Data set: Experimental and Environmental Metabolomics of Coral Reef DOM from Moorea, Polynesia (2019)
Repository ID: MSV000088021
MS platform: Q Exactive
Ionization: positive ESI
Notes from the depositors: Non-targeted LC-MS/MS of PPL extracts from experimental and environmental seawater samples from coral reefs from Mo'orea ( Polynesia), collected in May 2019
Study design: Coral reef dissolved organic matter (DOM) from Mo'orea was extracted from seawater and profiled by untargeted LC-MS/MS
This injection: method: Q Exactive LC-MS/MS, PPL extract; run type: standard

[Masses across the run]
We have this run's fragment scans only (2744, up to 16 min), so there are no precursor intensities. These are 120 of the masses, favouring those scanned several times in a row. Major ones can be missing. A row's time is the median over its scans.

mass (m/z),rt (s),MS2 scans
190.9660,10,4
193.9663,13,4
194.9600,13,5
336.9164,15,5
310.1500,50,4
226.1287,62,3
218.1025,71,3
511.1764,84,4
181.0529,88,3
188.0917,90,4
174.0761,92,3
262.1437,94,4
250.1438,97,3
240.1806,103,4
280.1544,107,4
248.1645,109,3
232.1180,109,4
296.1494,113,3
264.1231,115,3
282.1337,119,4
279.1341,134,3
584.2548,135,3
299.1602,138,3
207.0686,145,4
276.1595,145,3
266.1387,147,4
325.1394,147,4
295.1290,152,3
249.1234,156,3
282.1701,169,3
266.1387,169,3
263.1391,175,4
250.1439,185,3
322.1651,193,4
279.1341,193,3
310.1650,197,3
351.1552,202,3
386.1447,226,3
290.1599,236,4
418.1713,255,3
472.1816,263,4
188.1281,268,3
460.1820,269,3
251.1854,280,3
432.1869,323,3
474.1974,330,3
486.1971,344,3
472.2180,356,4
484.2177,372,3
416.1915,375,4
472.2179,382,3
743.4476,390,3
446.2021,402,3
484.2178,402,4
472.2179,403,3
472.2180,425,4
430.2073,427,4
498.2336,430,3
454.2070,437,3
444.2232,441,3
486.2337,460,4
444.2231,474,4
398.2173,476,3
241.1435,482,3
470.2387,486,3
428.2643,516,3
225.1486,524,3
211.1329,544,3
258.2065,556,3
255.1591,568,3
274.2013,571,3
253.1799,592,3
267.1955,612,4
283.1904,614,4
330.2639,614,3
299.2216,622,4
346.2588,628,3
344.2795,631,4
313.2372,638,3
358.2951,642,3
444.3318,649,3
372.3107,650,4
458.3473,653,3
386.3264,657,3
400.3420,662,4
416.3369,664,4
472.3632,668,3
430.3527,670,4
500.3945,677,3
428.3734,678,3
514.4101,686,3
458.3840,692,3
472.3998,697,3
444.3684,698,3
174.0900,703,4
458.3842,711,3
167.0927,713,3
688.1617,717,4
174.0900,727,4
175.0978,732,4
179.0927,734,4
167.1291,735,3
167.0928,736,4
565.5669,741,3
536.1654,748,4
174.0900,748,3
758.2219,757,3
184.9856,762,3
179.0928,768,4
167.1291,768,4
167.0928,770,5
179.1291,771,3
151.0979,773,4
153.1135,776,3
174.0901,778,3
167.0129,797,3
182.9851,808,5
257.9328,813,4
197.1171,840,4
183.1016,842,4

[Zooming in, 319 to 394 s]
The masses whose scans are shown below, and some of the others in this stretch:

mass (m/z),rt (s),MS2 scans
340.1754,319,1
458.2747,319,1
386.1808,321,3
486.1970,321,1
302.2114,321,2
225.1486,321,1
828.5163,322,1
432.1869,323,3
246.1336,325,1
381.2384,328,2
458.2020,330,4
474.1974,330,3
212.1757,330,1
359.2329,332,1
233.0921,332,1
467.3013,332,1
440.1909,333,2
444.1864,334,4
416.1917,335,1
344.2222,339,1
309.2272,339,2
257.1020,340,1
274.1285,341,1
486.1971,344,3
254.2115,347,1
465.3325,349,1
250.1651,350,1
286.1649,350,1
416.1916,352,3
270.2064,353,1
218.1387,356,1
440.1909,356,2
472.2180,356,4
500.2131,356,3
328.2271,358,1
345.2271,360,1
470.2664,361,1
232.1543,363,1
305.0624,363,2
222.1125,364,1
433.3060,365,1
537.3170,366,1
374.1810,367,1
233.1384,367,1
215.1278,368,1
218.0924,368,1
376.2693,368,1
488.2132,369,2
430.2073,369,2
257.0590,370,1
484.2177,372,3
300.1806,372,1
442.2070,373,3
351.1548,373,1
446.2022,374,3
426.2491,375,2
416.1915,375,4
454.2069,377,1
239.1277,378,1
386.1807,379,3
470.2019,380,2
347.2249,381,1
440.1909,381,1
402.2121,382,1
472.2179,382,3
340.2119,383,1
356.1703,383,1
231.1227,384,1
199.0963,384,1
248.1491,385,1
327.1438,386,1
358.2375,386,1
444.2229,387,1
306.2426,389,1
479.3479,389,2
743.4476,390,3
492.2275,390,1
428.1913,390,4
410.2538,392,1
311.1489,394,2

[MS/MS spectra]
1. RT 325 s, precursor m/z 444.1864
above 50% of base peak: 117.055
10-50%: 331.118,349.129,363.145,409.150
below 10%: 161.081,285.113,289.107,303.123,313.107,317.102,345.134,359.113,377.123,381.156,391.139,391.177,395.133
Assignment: Ion C20H30NO10+, likely [M+NH4]+ of C20H26O10; structure open. Estimated probability 0.99.
Assigned peaks:
  m/z 117.055 C5H9O3+
  m/z 161.081 C7H13O4+
  m/z 285.113 C17H17O4+
  m/z 303.123 C17H19O5+
  m/z 313.107 C18H17O5+
  m/z 317.102 C17H17O6+
  m/z 331.118 C18H19O6+
  m/z 345.134 C19H21O6+
  m/z 349.129 C18H21O7+
  m/z 359.113 C19H19O7+
  m/z 363.145 C19H23O7+
  m/z 377.123 C19H21O8+
  m/z 381.156 C19H25O8+ (loss of CH5NO2)
  m/z 391.139 C20H23O8+ (loss of 2 H2O + NH3)
  m/z 395.133 C19H23O9+
  m/z 409.150 C20H25O9+ (loss of H2O + NH3)

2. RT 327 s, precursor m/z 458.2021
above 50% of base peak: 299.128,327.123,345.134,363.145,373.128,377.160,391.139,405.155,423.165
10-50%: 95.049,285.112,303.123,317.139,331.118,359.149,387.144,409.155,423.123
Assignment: Ion C21H32NO10+, likely [M+NH4]+ of C21H28O10; structure open. Estimated probability 0.98.
Assigned peaks:
  m/z 95.049 C6H7O+
  m/z 299.128 C18H19O4+
  m/z 317.139 C18H21O5+
  m/z 327.123 C19H19O5+
  m/z 331.118 C18H19O6+
  m/z 345.134 C19H21O6+
  m/z 359.149 C20H23O6+
  m/z 363.145 C19H23O7+
  m/z 373.128 C20H21O7+
  m/z 377.160 C20H25O7+
  m/z 387.144 C21H23O7+
  m/z 391.139 C20H23O8+
  m/z 405.155 C21H25O8+ (loss of 2 H2O + NH3)
  m/z 423.165 C21H27O9+ (loss of H2O + NH3)

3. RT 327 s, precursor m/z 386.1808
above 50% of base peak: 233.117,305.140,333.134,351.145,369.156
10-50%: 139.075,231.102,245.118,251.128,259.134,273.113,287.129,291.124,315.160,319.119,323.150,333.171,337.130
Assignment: Ion C18H28NO8+, likely [M+NH4]+ of C18H24O8; structure open. Estimated probability 1.00.
Assigned peaks:
  m/z 139.075 C8H11O2+
  m/z 233.117 C14H17O3+
  m/z 245.118 C15H17O3+
  m/z 251.128 C14H19O4+
  m/z 259.134 C16H19O3+
  m/z 273.113 C16H17O4+
  m/z 287.129 C17H19O4+
  m/z 291.124 C16H19O5+
  m/z 319.119 C17H19O6+
  m/z 333.134 C18H21O6+ (loss of 2 H2O + NH3)
  m/z 351.145 C18H23O7+ (loss of H2O + NH3)
  m/z 369.156 C18H25O8+ (loss of NH3)

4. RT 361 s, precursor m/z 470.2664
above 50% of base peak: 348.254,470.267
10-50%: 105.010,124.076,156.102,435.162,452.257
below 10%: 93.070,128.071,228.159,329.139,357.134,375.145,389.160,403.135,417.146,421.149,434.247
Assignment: Neutral losses: H2O to 452.257, 2 H2O to 434.247. Candidate ion formulas, none certain: C24H41NO6P+ 0.81. Top candidate: [M+H]+ of C24H40NO6P. Assuming C24H41NO6P+: fragments: 452.257 C24H39NO5P+, 434.247 C24H37NO4P+, 348.254 C21H34NO3+, 228.159 C12H22NO3+, 156.102 C8H14NO2+, 128.071 C6H10NO2+, 124.076 C7H10NO+, 93.070 C7H9+. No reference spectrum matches.

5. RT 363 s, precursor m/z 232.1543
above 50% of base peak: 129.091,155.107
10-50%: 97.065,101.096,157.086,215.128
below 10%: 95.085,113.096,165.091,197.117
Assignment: The ion is C11H22NO4+. Estimated probability 1.00.
Assigned peaks:
  m/z 95.085 C7H11+
  m/z 97.065 C6H9O+
  m/z 101.096 C6H13O+
  m/z 113.096 C7H13O+
  m/z 129.091 C7H13O2+
  m/z 155.107 C9H15O2+ (loss of C2H7NO2)
  m/z 157.086 C8H13O3+ (loss of C3H9NO)
  m/z 197.117 C11H17O3+ (loss of H2O + NH3)
  m/z 215.128 C11H19O4+ (loss of NH3)

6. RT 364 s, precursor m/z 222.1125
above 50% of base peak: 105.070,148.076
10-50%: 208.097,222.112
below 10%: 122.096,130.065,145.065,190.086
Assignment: The ion is C12H16NO3+. Estimated probability 1.00. Class: Fatty Acyls.
Assigned peaks:
  m/z 105.070 C8H9+
  m/z 122.096 C8H12N+
  m/z 148.076 C9H10NO+ (loss of C3H6O2)
  m/z 208.097 C11H14NO3+ (loss of CH2)
  m/z 222.112 precursor

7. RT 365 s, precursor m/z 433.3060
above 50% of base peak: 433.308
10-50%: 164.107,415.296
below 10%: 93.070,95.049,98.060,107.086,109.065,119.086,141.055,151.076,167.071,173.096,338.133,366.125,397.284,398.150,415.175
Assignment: The ion is C25H41N2O4+. Estimated probability 0.98.
Assigned peaks:
  m/z 93.070 C7H9+
  m/z 95.049 C6H7O+
  m/z 98.060 C5H8NO+
  m/z 107.086 C8H11+
  m/z 109.065 C7H9O+
  m/z 119.086 C9H11+
  m/z 141.055 C7H9O3+
  m/z 151.076 C9H11O2+
  m/z 164.107 C10H14NO+
  m/z 167.071 C9H11O3+
  m/z 173.096 C12H13O+
  m/z 397.284 C25H37N2O2+ (loss of 2 H2O)
  m/z 415.296 C25H39N2O3+ (loss of H2O)
  m/z 433.308 precursor

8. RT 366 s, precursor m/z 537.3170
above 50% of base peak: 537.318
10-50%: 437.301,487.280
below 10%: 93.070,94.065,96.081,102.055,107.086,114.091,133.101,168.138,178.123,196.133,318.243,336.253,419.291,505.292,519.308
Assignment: The ion is C28H45N2O8+. Estimated probability 0.98.
Assigned peaks:
  m/z 93.070 C7H9+
  m/z 94.065 C6H8N+
  m/z 96.081 C6H10N+
  m/z 102.055 C4H8NO2+
  m/z 107.086 C8H11+
  m/z 114.091 C6H12NO+
  m/z 133.101 C10H13+
  m/z 168.138 C10H18NO+
  m/z 178.123 C11H16NO+
  m/z 196.133 C11H18NO2+
  m/z 318.243 C20H32NO2+
  m/z 336.253 C20H34NO3+
  m/z 419.291 C24H39N2O4+
  m/z 437.301 C24H41N2O5+
  m/z 487.280 C27H39N2O6+
  m/z 505.292 C27H41N2O7+ (loss of CH4O)
  m/z 519.308 C28H43N2O7+ (loss of H2O)
  m/z 537.318 precursor

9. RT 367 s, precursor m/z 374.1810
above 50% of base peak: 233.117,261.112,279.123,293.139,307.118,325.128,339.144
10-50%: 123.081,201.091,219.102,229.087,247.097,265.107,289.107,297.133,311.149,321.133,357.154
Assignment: Ion C17H28NO8+, likely [M+NH4]+ of C17H24O8; structure open. Estimated probability 0.99.
Assigned peaks:
  m/z 123.081 C8H11O+
  m/z 201.091 C13H13O2+
  m/z 229.087 C14H13O3+
  m/z 233.117 C14H17O3+
  m/z 247.097 C14H15O4+
  m/z 261.112 C15H17O4+
  m/z 265.107 C14H17O5+
  m/z 279.123 C15H19O5+
  m/z 289.107 C16H17O5+
  m/z 293.139 C16H21O5+
  m/z 297.133 C15H21O6+ (loss of C2H7NO2)
  m/z 307.118 C16H19O6+
  m/z 311.149 C16H23O6+ (loss of CH5NO2)
  m/z 321.133 C17H21O6+ (loss of 2 H2O + NH3)
  m/z 325.128 C16H21O7+
  m/z 339.144 C17H23O7+ (loss of H2O + NH3)
  m/z 357.154 C17H25O8+ (loss of NH3)

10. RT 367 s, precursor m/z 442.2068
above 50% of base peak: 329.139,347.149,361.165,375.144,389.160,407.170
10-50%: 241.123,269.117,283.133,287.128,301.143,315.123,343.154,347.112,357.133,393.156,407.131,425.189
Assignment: Ion C21H32NO9+, likely [M+NH4]+ of C21H28O9; structure open. Estimated probability 0.97.
Assigned peaks:
  m/z 241.123 C16H17O2+
  m/z 283.133 C18H19O3+
  m/z 301.143 C18H21O4+
  m/z 315.123 C18H19O5+
  m/z 329.139 C19H21O5+
  m/z 343.154 C20H23O5+
  m/z 347.112 C18H19O7+
  m/z 347.149 C19H23O6+
  m/z 357.133 C20H21O6+
  m/z 361.165 C20H25O6+
  m/z 375.144 C20H23O7+
  m/z 389.160 C21H25O7+ (loss of 2 H2O + NH3)
  m/z 393.156 C20H25O8+
  m/z 407.170 C21H27O8+ (loss of H2O + NH3)

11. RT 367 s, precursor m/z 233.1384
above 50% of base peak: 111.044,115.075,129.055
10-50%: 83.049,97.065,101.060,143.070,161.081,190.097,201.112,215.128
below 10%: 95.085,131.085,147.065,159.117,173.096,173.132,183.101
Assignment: Ion C11H21O5+, likely [M+H]+ of C11H20O5; structure open. Estimated probability 0.99.
Assigned peaks:
  m/z 83.049 C5H7O+
  m/z 97.065 C6H9O+
  m/z 101.060 C5H9O2+
  m/z 111.044 C6H7O2+
  m/z 115.075 C6H11O2+
  m/z 129.055 C6H9O3+
  m/z 143.070 C7H11O3+ (loss of C4H10O2)
  m/z 147.065 C6H11O4+ (loss of C5H10O)
  m/z 161.081 C7H13O4+ (loss of C4H8O)
  m/z 201.112 C10H17O4+ (loss of CH4O)
  m/z 215.128 C11H19O4+ (loss of H2O)
Candidates for C11H20O5 [M+H]+, with the chance of each:
  0.15 6-O-(4-hydroxybutyl) 1-O-methyl hexanedioate, COC(=O)CCCCC(=O)OCCCCO
  0.15 7-(4-hydroxybutoxy)-7-oxoheptanoic acid, O=C(O)CCCCCC(=O)OCCCCO
  0.03 neopentyl glycol adipate, CC(C)(CO)COC(=O)CCCCC(=O)O
  0.67 something else

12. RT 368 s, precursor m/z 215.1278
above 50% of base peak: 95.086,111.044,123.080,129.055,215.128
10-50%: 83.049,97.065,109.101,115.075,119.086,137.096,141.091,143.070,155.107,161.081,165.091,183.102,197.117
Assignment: Comes out with scan 11, and the two masses fit one molecule, C11H20O5, as [M+H]+ there and [M+H-H2O]+ here. The ion is then C11H19O4+.
Assigned peaks:
  m/z 83.049 C5H7O+
  m/z 95.086 C7H11+
  m/z 97.065 C6H9O+
  m/z 109.101 C8H13+
  m/z 111.044 C6H7O2+
  m/z 115.075 C6H11O2+
  m/z 119.086 C9H11+
  m/z 123.080 C8H11O+ (loss of C3H8O3)
  m/z 129.055 C6H9O3+ (loss of C5H10O)
  m/z 137.096 C9H13O+ (loss of C2H6O3)
  m/z 141.091 C8H13O2+ (loss of C3H6O2)
  m/z 143.070 C7H11O3+ (loss of C4H8O)
  m/z 155.107 C9H15O2+ (loss of C2H4O2)
  m/z 161.081 C7H13O4+ (loss of C4H6)
  m/z 165.091 C10H13O2+
  m/z 183.102 C10H15O3+ (loss of CH4O)
  m/z 197.117 C11H17O3+ (loss of H2O)
  m/z 215.128 precursor

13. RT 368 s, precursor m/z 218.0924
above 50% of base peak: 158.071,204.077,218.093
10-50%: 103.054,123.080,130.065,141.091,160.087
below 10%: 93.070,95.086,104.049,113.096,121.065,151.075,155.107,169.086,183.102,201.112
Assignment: Ion C11H12N3O2+, likely [M+H]+ of C11H11N3O2; structure open. Estimated probability 0.96.
Assigned peaks:
  m/z 93.070 C7H9+
  m/z 103.054 C8H7+
  m/z 104.049 C7H6N+
  m/z 121.065 C8H9O+ (loss of C3H3N3O)
  m/z 123.080 C8H11O+ (loss of C3HN3O)
  m/z 130.065 C9H8N+ (loss of C2H4N2O2)
  m/z 151.075 C9H11O2+ (loss of C2HN3)
  m/z 158.071 C9H8N3+ (loss of C2H4O2)
  m/z 160.087 C9H10N3+ (loss of C2H2O2)
  m/z 204.077 C10H10N3O2+ (loss of CH2)
  m/z 218.093 precursor
Candidates for C11H11N3O2 [M+H]+, with the chance of each:
  0.14 COC(=O)c1nnc2cc(C)c(C)cc2n1 (in silico)
  0.86 something else

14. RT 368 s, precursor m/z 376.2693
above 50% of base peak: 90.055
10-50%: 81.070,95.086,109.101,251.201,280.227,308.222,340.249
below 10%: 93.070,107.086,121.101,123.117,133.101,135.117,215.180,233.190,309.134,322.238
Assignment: Ion C19H38NO6+, likely [M+H]+ of C19H37NO6; structure open. Estimated probability 0.98. Class: Carboxylic acids and derivatives.
Assigned peaks:
  m/z 81.070 C6H9+
  m/z 90.055 C3H8NO2+
  m/z 93.070 C7H9+
  m/z 95.086 C7H11+
  m/z 107.086 C8H11+
  m/z 109.101 C8H13+
  m/z 121.101 C9H13+
  m/z 123.117 C9H15+
  m/z 133.101 C10H13+
  m/z 135.117 C10H15+
  m/z 215.180 C16H23+
  m/z 233.190 C16H25O+
  m/z 251.201 C16H27O2+
  m/z 280.227 C17H30NO2+
  m/z 308.222 C18H30NO3+
  m/z 322.238 C19H32NO3+ (loss of 3 H2O)
  m/z 340.249 C19H34NO4+ (loss of 2 H2O)

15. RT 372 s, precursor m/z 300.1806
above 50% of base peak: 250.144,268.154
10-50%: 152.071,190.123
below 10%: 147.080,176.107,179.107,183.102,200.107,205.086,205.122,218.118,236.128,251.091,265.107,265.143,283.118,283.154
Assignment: The ion is C15H26NO5+. Estimated probability 1.00.
Assigned peaks:
  m/z 147.080 C10H11O+
  m/z 152.071 C8H10NO2+
  m/z 190.123 C12H16NO+
  m/z 218.118 C13H16NO2+
  m/z 250.144 C14H20NO3+
  m/z 265.143 C15H21O4+ (loss of H2O + NH3)
  m/z 268.154 C14H22NO4+ (loss of CH4O)

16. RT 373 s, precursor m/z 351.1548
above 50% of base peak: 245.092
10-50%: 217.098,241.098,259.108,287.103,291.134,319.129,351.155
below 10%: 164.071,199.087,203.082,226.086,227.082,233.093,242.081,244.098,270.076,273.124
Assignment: The ion is C17H23N2O6+. Estimated probability 0.98.
Assigned peaks:
  m/z 203.082 C11H11N2O2+
  m/z 217.098 C12H13N2O2+
  m/z 241.098 C14H13N2O2+
  m/z 242.081 C14H12NO3+
  m/z 245.092 C13H13N2O3+
  m/z 259.108 C14H15N2O3+ (loss of C3H8O3)
  m/z 270.076 C15H12NO4+
  m/z 273.124 C15H17N2O3+ (loss of C2H6O3)
  m/z 287.103 C15H15N2O4+
  m/z 291.134 C15H19N2O4+ (loss of C2H4O2)
  m/z 319.129 C16H19N2O5+ (loss of CH4O)
  m/z 351.155 precursor

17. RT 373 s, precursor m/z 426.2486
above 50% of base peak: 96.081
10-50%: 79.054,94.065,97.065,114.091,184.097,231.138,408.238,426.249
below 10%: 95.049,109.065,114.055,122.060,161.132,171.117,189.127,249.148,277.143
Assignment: The ion is C22H36NO7+. Estimated probability 0.93.
Assigned peaks:
  m/z 79.054 C6H7+
  m/z 94.065 C6H8N+
  m/z 95.049 C6H7O+
  m/z 96.081 C6H10N+
  m/z 97.065 C6H9O+
  m/z 109.065 C7H9O+
  m/z 114.055 C5H8NO2+
  m/z 114.091 C6H12NO+
  m/z 122.060 C7H8NO+
  m/z 161.132 C12H17+
  m/z 171.117 C13H15+
  m/z 184.097 C9H14NO3+
  m/z 189.127 C13H17O+
  m/z 231.138 C15H19O2+
  m/z 249.148 C15H21O3+
  m/z 277.143 C16H21O4+
  m/z 408.238 C22H34NO6+ (loss of H2O)
  m/z 426.249 precursor

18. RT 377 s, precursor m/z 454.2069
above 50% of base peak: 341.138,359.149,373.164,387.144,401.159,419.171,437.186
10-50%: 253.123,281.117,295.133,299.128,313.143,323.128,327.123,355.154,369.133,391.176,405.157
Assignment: Ion C22H32NO9+, likely [M+NH4]+ of C22H28O9; structure open. Estimated probability 0.98.
Assigned peaks:
  m/z 295.133 C19H19O3+
  m/z 313.143 C19H21O4+
  m/z 323.128 C20H19O4+
  m/z 327.123 C19H19O5+
  m/z 341.138 C20H21O5+
  m/z 355.154 C21H23O5+
  m/z 359.149 C20H23O6+
  m/z 369.133 C21H21O6+
  m/z 373.164 C21H25O6+
  m/z 387.144 C21H23O7+
  m/z 391.176 C21H27O7+ (loss of CH5NO2)
  m/z 401.159 C22H25O7+ (loss of 2 H2O + NH3)
  m/z 419.171 C22H27O8+ (loss of H2O + NH3)

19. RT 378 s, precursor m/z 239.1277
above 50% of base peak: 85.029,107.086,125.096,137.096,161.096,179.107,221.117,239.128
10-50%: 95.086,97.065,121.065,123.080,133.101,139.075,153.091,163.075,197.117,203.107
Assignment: Ion C13H19O4+, likely [M+H]+ of C13H18O4; structure open. Estimated probability 0.96.
Assigned peaks:
  m/z 85.029 C4H5O2+
  m/z 95.086 C7H11+
  m/z 97.065 C6H9O+
  m/z 107.086 C8H11+
  m/z 121.065 C8H9O+
  m/z 123.080 C8H11O+
  m/z 125.096 C8H13O+
  m/z 133.101 C10H13+
  m/z 137.096 C9H13O+
  m/z 139.075 C8H11O2+
  m/z 153.091 C9H13O2+ (loss of C4H6O2)
  m/z 161.096 C11H13O+ (loss of C2H6O3)
  m/z 163.075 C10H11O2+ (loss of C3H8O2)
  m/z 179.107 C11H15O2+ (loss of C2H4O2)
  m/z 197.117 C11H17O3+ (loss of C2H2O)
  m/z 203.107 C13H15O2+ (loss of 2 H2O)
  m/z 221.117 C13H17O3+ (loss of H2O)
  m/z 239.128 precursor

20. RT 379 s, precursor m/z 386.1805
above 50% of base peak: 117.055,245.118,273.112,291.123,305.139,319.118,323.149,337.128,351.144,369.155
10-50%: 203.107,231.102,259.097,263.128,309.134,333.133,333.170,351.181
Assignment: Ion C18H28NO8+, likely [M+NH4]+ of C18H24O8; structure open. Estimated probability 0.99.
Assigned peaks:
  m/z 117.055 C5H9O3+
  m/z 203.107 C13H15O2+
  m/z 245.118 C15H17O3+
  m/z 259.097 C15H15O4+
  m/z 263.128 C15H19O4+
  m/z 273.112 C16H17O4+
  m/z 291.123 C16H19O5+
  m/z 305.139 C17H21O5+
  m/z 309.134 C16H21O6+ (loss of C2H7NO2)
  m/z 319.118 C17H19O6+
  m/z 323.149 C17H23O6+ (loss of CH5NO2)
  m/z 333.133 C18H21O6+ (loss of 2 H2O + NH3)
  m/z 337.128 C17H21O7+
  m/z 351.144 C18H23O7+ (loss of H2O + NH3)
  m/z 369.155 C18H25O8+ (loss of NH3)

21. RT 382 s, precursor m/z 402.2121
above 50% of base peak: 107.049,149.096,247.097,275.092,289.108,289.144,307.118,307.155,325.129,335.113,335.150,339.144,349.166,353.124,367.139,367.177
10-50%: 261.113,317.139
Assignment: The ion is C19H32NO8+. Estimated probability 0.95.
Assigned peaks:
  m/z 107.049 C7H7O+
  m/z 149.096 C10H13O+
  m/z 289.108 C16H17O5+
  m/z 289.144 C17H21O4+
  m/z 307.118 C16H19O6+
  m/z 307.155 C17H23O5+
  m/z 317.139 C18H21O5+
  m/z 325.129 C16H21O7+
  m/z 335.150 C18H23O6+
  m/z 339.144 C17H23O7+
  m/z 349.166 C19H25O6+ (loss of 2 H2O + NH3)

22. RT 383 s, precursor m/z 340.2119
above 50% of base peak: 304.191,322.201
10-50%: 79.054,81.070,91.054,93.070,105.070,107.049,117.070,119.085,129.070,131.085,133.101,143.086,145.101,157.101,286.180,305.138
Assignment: The ion is C18H30NO5+. Estimated probability 1.00.
Assigned peaks:
  m/z 79.054 C6H7+
  m/z 81.070 C6H9+
  m/z 91.054 C7H7+
  m/z 93.070 C7H9+
  m/z 105.070 C8H9+
  m/z 107.049 C7H7O+
  m/z 117.070 C9H9+
  m/z 119.085 C9H11+
  m/z 129.070 C10H9+
  m/z 131.085 C10H11+
  m/z 133.101 C10H13+
  m/z 143.086 C11H11+
  m/z 145.101 C11H13+
  m/z 157.101 C12H13+
  m/z 286.180 C18H24NO2+ (loss of 3 H2O)
  m/z 304.191 C18H26NO3+ (loss of 2 H2O)
  m/z 322.201 C18H28NO4+ (loss of H2O)

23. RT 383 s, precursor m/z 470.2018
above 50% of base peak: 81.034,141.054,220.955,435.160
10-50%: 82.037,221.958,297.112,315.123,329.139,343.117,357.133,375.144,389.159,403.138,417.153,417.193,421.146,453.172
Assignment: Ion C22H32NO10+, likely [M+NH4]+ of C22H28O10; structure open. Estimated probability 0.98.
Assigned peaks:
  m/z 81.034 C5H5O+
  m/z 141.054 C7H9O3+
  m/z 329.139 C19H21O5+
  m/z 343.117 C19H19O6+
  m/z 357.133 C20H21O6+
  m/z 375.144 C20H23O7+
  m/z 389.159 C21H25O7+
  m/z 403.138 C21H23O8+

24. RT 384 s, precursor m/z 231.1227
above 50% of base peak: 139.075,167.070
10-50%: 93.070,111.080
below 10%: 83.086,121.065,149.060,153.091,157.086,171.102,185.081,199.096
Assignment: Ion C11H19O5+, likely [M+H]+ of C11H18O5; structure open. Estimated probability 0.99.
Assigned peaks:
  m/z 93.070 C7H9+
  m/z 111.080 C7H11O+
  m/z 121.065 C8H9O+
  m/z 139.075 C8H11O2+ (loss of C3H8O3)
  m/z 153.091 C9H13O2+ (loss of C2H6O3)
  m/z 167.070 C9H11O3+
  m/z 171.102 C9H15O3+ (loss of C2H4O2)
  m/z 185.081 C9H13O4+ (loss of C2H6O)
  m/z 199.096 C10H15O4+ (loss of CH4O)
Candidates for C11H18O5 [M+H]+, with the chance of each:
  0.18 dimethyl 4-oxononanedioate, COC(=O)CCCCC(=O)CCC(=O)OC
  0.82 something else

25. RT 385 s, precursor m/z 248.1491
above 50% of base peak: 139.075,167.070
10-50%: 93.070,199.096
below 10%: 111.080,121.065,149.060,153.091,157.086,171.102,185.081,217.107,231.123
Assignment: Elutes with scan 24, and the two masses fit one molecule, C11H18O5, as [M+H]+ there and [M+NH4]+ here. That would make the ion C11H22NO5+.
Assigned peaks:
  m/z 93.070 C7H9+
  m/z 111.080 C7H11O+
  m/z 121.065 C8H9O+
  m/z 139.075 C8H11O2+
  m/z 153.091 C9H13O2+
  m/z 157.086 C8H13O3+ (loss of C3H9NO2)
  m/z 167.070 C9H11O3+
  m/z 171.102 C9H15O3+ (loss of C2H7NO2)
  m/z 185.081 C9H13O4+
  m/z 199.096 C10H15O4+

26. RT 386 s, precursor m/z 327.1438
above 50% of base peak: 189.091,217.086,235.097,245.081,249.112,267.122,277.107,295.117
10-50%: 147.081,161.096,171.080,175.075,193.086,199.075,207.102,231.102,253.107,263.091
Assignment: Ion C16H23O7+, likely [M+H]+ of C16H22O7; structure open. Estimated probability 0.92.
Assigned peaks:
  m/z 147.081 C10H11O+
  m/z 161.096 C11H13O+
  m/z 171.080 C12H11O+
  m/z 175.075 C11H11O2+
  m/z 189.091 C12H13O2+
  m/z 193.086 C11H13O3+
  m/z 199.075 C13H11O2+
  m/z 207.102 C12H15O3+
  m/z 217.086 C13H13O3+
  m/z 231.102 C14H15O3+
  m/z 235.097 C13H15O4+ (loss of C3H8O3)
  m/z 245.081 C14H13O4+
  m/z 249.112 C14H17O4+ (loss of C2H6O3)
  m/z 253.107 C13H17O5+ (loss of C3H6O2)
  m/z 263.091 C14H15O5+
  m/z 267.122 C14H19O5+ (loss of C2H4O2)
  m/z 277.107 C15H17O5+
  m/z 295.117 C15H19O6+ (loss of CH4O)

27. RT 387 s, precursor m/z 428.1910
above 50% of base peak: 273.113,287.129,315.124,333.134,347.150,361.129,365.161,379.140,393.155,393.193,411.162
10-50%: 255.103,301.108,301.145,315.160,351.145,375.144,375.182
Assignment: Ion C20H30NO9+, likely [M+NH4]+ of C20H26O9; structure open. Estimated probability 0.96.
Assigned peaks:
  m/z 287.129 C17H19O4+
  m/z 301.108 C17H17O5+
  m/z 315.124 C18H19O5+
  m/z 315.160 C19H23O4+
  m/z 333.134 C18H21O6+
  m/z 347.150 C19H23O6+
  m/z 351.145 C18H23O7+ (loss of C2H7NO2)
  m/z 361.129 C19H21O7+
  m/z 375.144 C20H23O7+ (loss of 2 H2O + NH3)
  m/z 379.140 C19H23O8+
  m/z 393.155 C20H25O8+ (loss of H2O + NH3)

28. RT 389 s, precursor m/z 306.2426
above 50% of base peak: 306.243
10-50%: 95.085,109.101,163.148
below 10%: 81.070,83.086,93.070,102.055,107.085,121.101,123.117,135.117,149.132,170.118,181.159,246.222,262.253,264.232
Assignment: The ion is C19H32NO2+. Estimated probability 0.99.
Assigned peaks:
  m/z 81.070 C6H9+
  m/z 83.086 C6H11+
  m/z 93.070 C7H9+
  m/z 95.085 C7H11+
  m/z 102.055 C4H8NO2+
  m/z 107.085 C8H11+
  m/z 109.101 C8H13+
  m/z 121.101 C9H13+
  m/z 123.117 C9H15+
  m/z 135.117 C10H15+
  m/z 149.132 C11H17+
  m/z 163.148 C12H19+
  m/z 170.118 C9H16NO2+
  m/z 181.159 C12H21O+
  m/z 246.222 C17H28N+ (loss of C2H4O2)
  m/z 262.253 C18H32N+ (loss of CO2)
  m/z 264.232 C17H30NO+ (loss of C2H2O)
  m/z 306.243 precursor

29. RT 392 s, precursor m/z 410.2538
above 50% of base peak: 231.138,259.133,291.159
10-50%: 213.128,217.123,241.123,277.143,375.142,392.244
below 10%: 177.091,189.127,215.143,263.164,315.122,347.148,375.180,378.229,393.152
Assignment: The ion is C22H36NO6+. Estimated probability 0.98. Class: Prenol lipids.
Assigned peaks:
  m/z 177.091 C11H13O2+
  m/z 189.127 C13H17O+
  m/z 213.128 C15H17O+
  m/z 215.143 C15H19O+
  m/z 217.123 C14H17O2+
  m/z 231.138 C15H19O2+
  m/z 263.164 C16H23O3+
  m/z 277.143 C16H21O4+
  m/z 291.159 C17H23O4+
  m/z 378.229 C21H32NO5+ (loss of CH4O)
  m/z 392.244 C22H34NO5+ (loss of H2O)

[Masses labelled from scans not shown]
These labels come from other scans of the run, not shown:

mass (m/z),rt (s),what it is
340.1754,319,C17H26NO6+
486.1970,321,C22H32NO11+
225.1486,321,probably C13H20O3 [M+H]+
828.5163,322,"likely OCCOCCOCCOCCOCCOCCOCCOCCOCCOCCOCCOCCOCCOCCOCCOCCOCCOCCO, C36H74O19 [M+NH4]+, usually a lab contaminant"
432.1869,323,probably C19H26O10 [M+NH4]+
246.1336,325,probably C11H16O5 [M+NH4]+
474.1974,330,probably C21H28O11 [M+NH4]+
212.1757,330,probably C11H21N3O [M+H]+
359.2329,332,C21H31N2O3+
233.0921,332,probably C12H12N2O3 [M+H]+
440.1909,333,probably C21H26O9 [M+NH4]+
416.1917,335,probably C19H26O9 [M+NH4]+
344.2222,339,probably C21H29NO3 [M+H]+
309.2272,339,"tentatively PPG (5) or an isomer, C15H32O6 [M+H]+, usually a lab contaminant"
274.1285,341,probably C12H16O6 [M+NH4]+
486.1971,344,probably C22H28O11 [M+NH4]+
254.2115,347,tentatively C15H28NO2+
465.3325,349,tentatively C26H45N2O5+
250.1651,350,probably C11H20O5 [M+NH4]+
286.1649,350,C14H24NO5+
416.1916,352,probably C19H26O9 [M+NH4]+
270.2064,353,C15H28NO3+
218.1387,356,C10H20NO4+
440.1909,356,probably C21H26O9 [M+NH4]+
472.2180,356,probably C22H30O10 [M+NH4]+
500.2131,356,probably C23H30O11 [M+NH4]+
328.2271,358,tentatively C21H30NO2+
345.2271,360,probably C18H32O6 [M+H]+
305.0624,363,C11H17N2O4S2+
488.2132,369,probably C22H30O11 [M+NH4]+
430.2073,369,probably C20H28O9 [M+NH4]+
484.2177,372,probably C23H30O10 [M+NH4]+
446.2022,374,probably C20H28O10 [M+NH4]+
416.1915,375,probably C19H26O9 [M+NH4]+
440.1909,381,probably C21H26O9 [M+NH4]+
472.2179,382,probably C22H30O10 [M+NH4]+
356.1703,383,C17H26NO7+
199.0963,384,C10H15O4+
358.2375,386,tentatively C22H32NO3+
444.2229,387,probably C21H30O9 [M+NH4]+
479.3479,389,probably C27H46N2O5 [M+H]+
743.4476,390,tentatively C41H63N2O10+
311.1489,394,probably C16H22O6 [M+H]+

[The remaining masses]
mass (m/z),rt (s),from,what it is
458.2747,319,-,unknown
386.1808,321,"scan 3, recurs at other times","probably C18H24O8 [M+NH4]+ (perhaps background, or a peak's tail)"
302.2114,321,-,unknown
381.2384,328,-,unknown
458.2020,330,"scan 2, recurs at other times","probably C21H28O10 [M+NH4]+ (perhaps background, or a peak's tail)"
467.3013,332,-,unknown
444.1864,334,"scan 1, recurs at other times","probably C20H26O10 [M+NH4]+ (perhaps background, or a peak's tail)"
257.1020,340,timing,probably [M+H]+ of the molecule that gives 274.1285 (C12H16O6)
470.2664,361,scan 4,unknown
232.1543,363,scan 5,C11H22NO4+
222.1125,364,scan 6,C12H16NO3+
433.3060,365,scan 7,C25H41N2O4+
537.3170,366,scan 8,C28H45N2O8+
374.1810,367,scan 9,probably C17H24O8 [M+NH4]+
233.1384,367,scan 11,probably C11H20O5 [M+H]+
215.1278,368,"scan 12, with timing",probably [M+H-H2O]+ of the molecule that gives 233.1384 (C11H20O5)
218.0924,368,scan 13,probably C11H11N3O2 [M+H]+
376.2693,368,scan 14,probably C19H37NO6 [M+H]+
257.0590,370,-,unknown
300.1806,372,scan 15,C15H26NO5+
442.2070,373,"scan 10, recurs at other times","probably C21H28O9 [M+NH4]+ (perhaps background, or a peak's tail)"
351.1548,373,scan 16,C17H23N2O6+
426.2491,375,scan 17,C22H36NO7+
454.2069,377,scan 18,probably C22H28O9 [M+NH4]+
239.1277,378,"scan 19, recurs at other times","probably C13H18O4 [M+H]+ (perhaps background, or a peak's tail)"
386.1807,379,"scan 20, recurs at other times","probably C18H24O8 [M+NH4]+ (perhaps background, or a peak's tail)"
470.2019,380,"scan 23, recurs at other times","probably C22H28O10 [M+NH4]+ (perhaps background, or a peak's tail)"
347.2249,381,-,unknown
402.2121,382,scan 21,C19H32NO8+
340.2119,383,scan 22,C18H30NO5+
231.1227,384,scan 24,probably C11H18O5 [M+H]+
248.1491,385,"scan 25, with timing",probably [M+NH4]+ of the molecule that gives 231.1227 (C11H18O5)
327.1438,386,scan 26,probably C16H22O7 [M+H]+
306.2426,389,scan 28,C19H32NO2+
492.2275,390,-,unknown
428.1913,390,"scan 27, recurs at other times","probably C20H26O9 [M+NH4]+ (perhaps background, or a peak's tail)"
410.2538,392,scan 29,C22H36NO6+

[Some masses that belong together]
- At 341 s, 2 masses probably come from one molecule, C12H16O6: 274.1285 [M+NH4]+ and 257.1020 [M+H]+.
- At 367 s, 2 masses probably come from one molecule, C11H20O5: 233.1384 [M+H]+ and 215.1278 [M+H-H2O]+.
- At 384 s, 2 masses probably come from one molecule, C11H18O5: 231.1227 [M+H]+ and 248.1491 [M+NH4]+.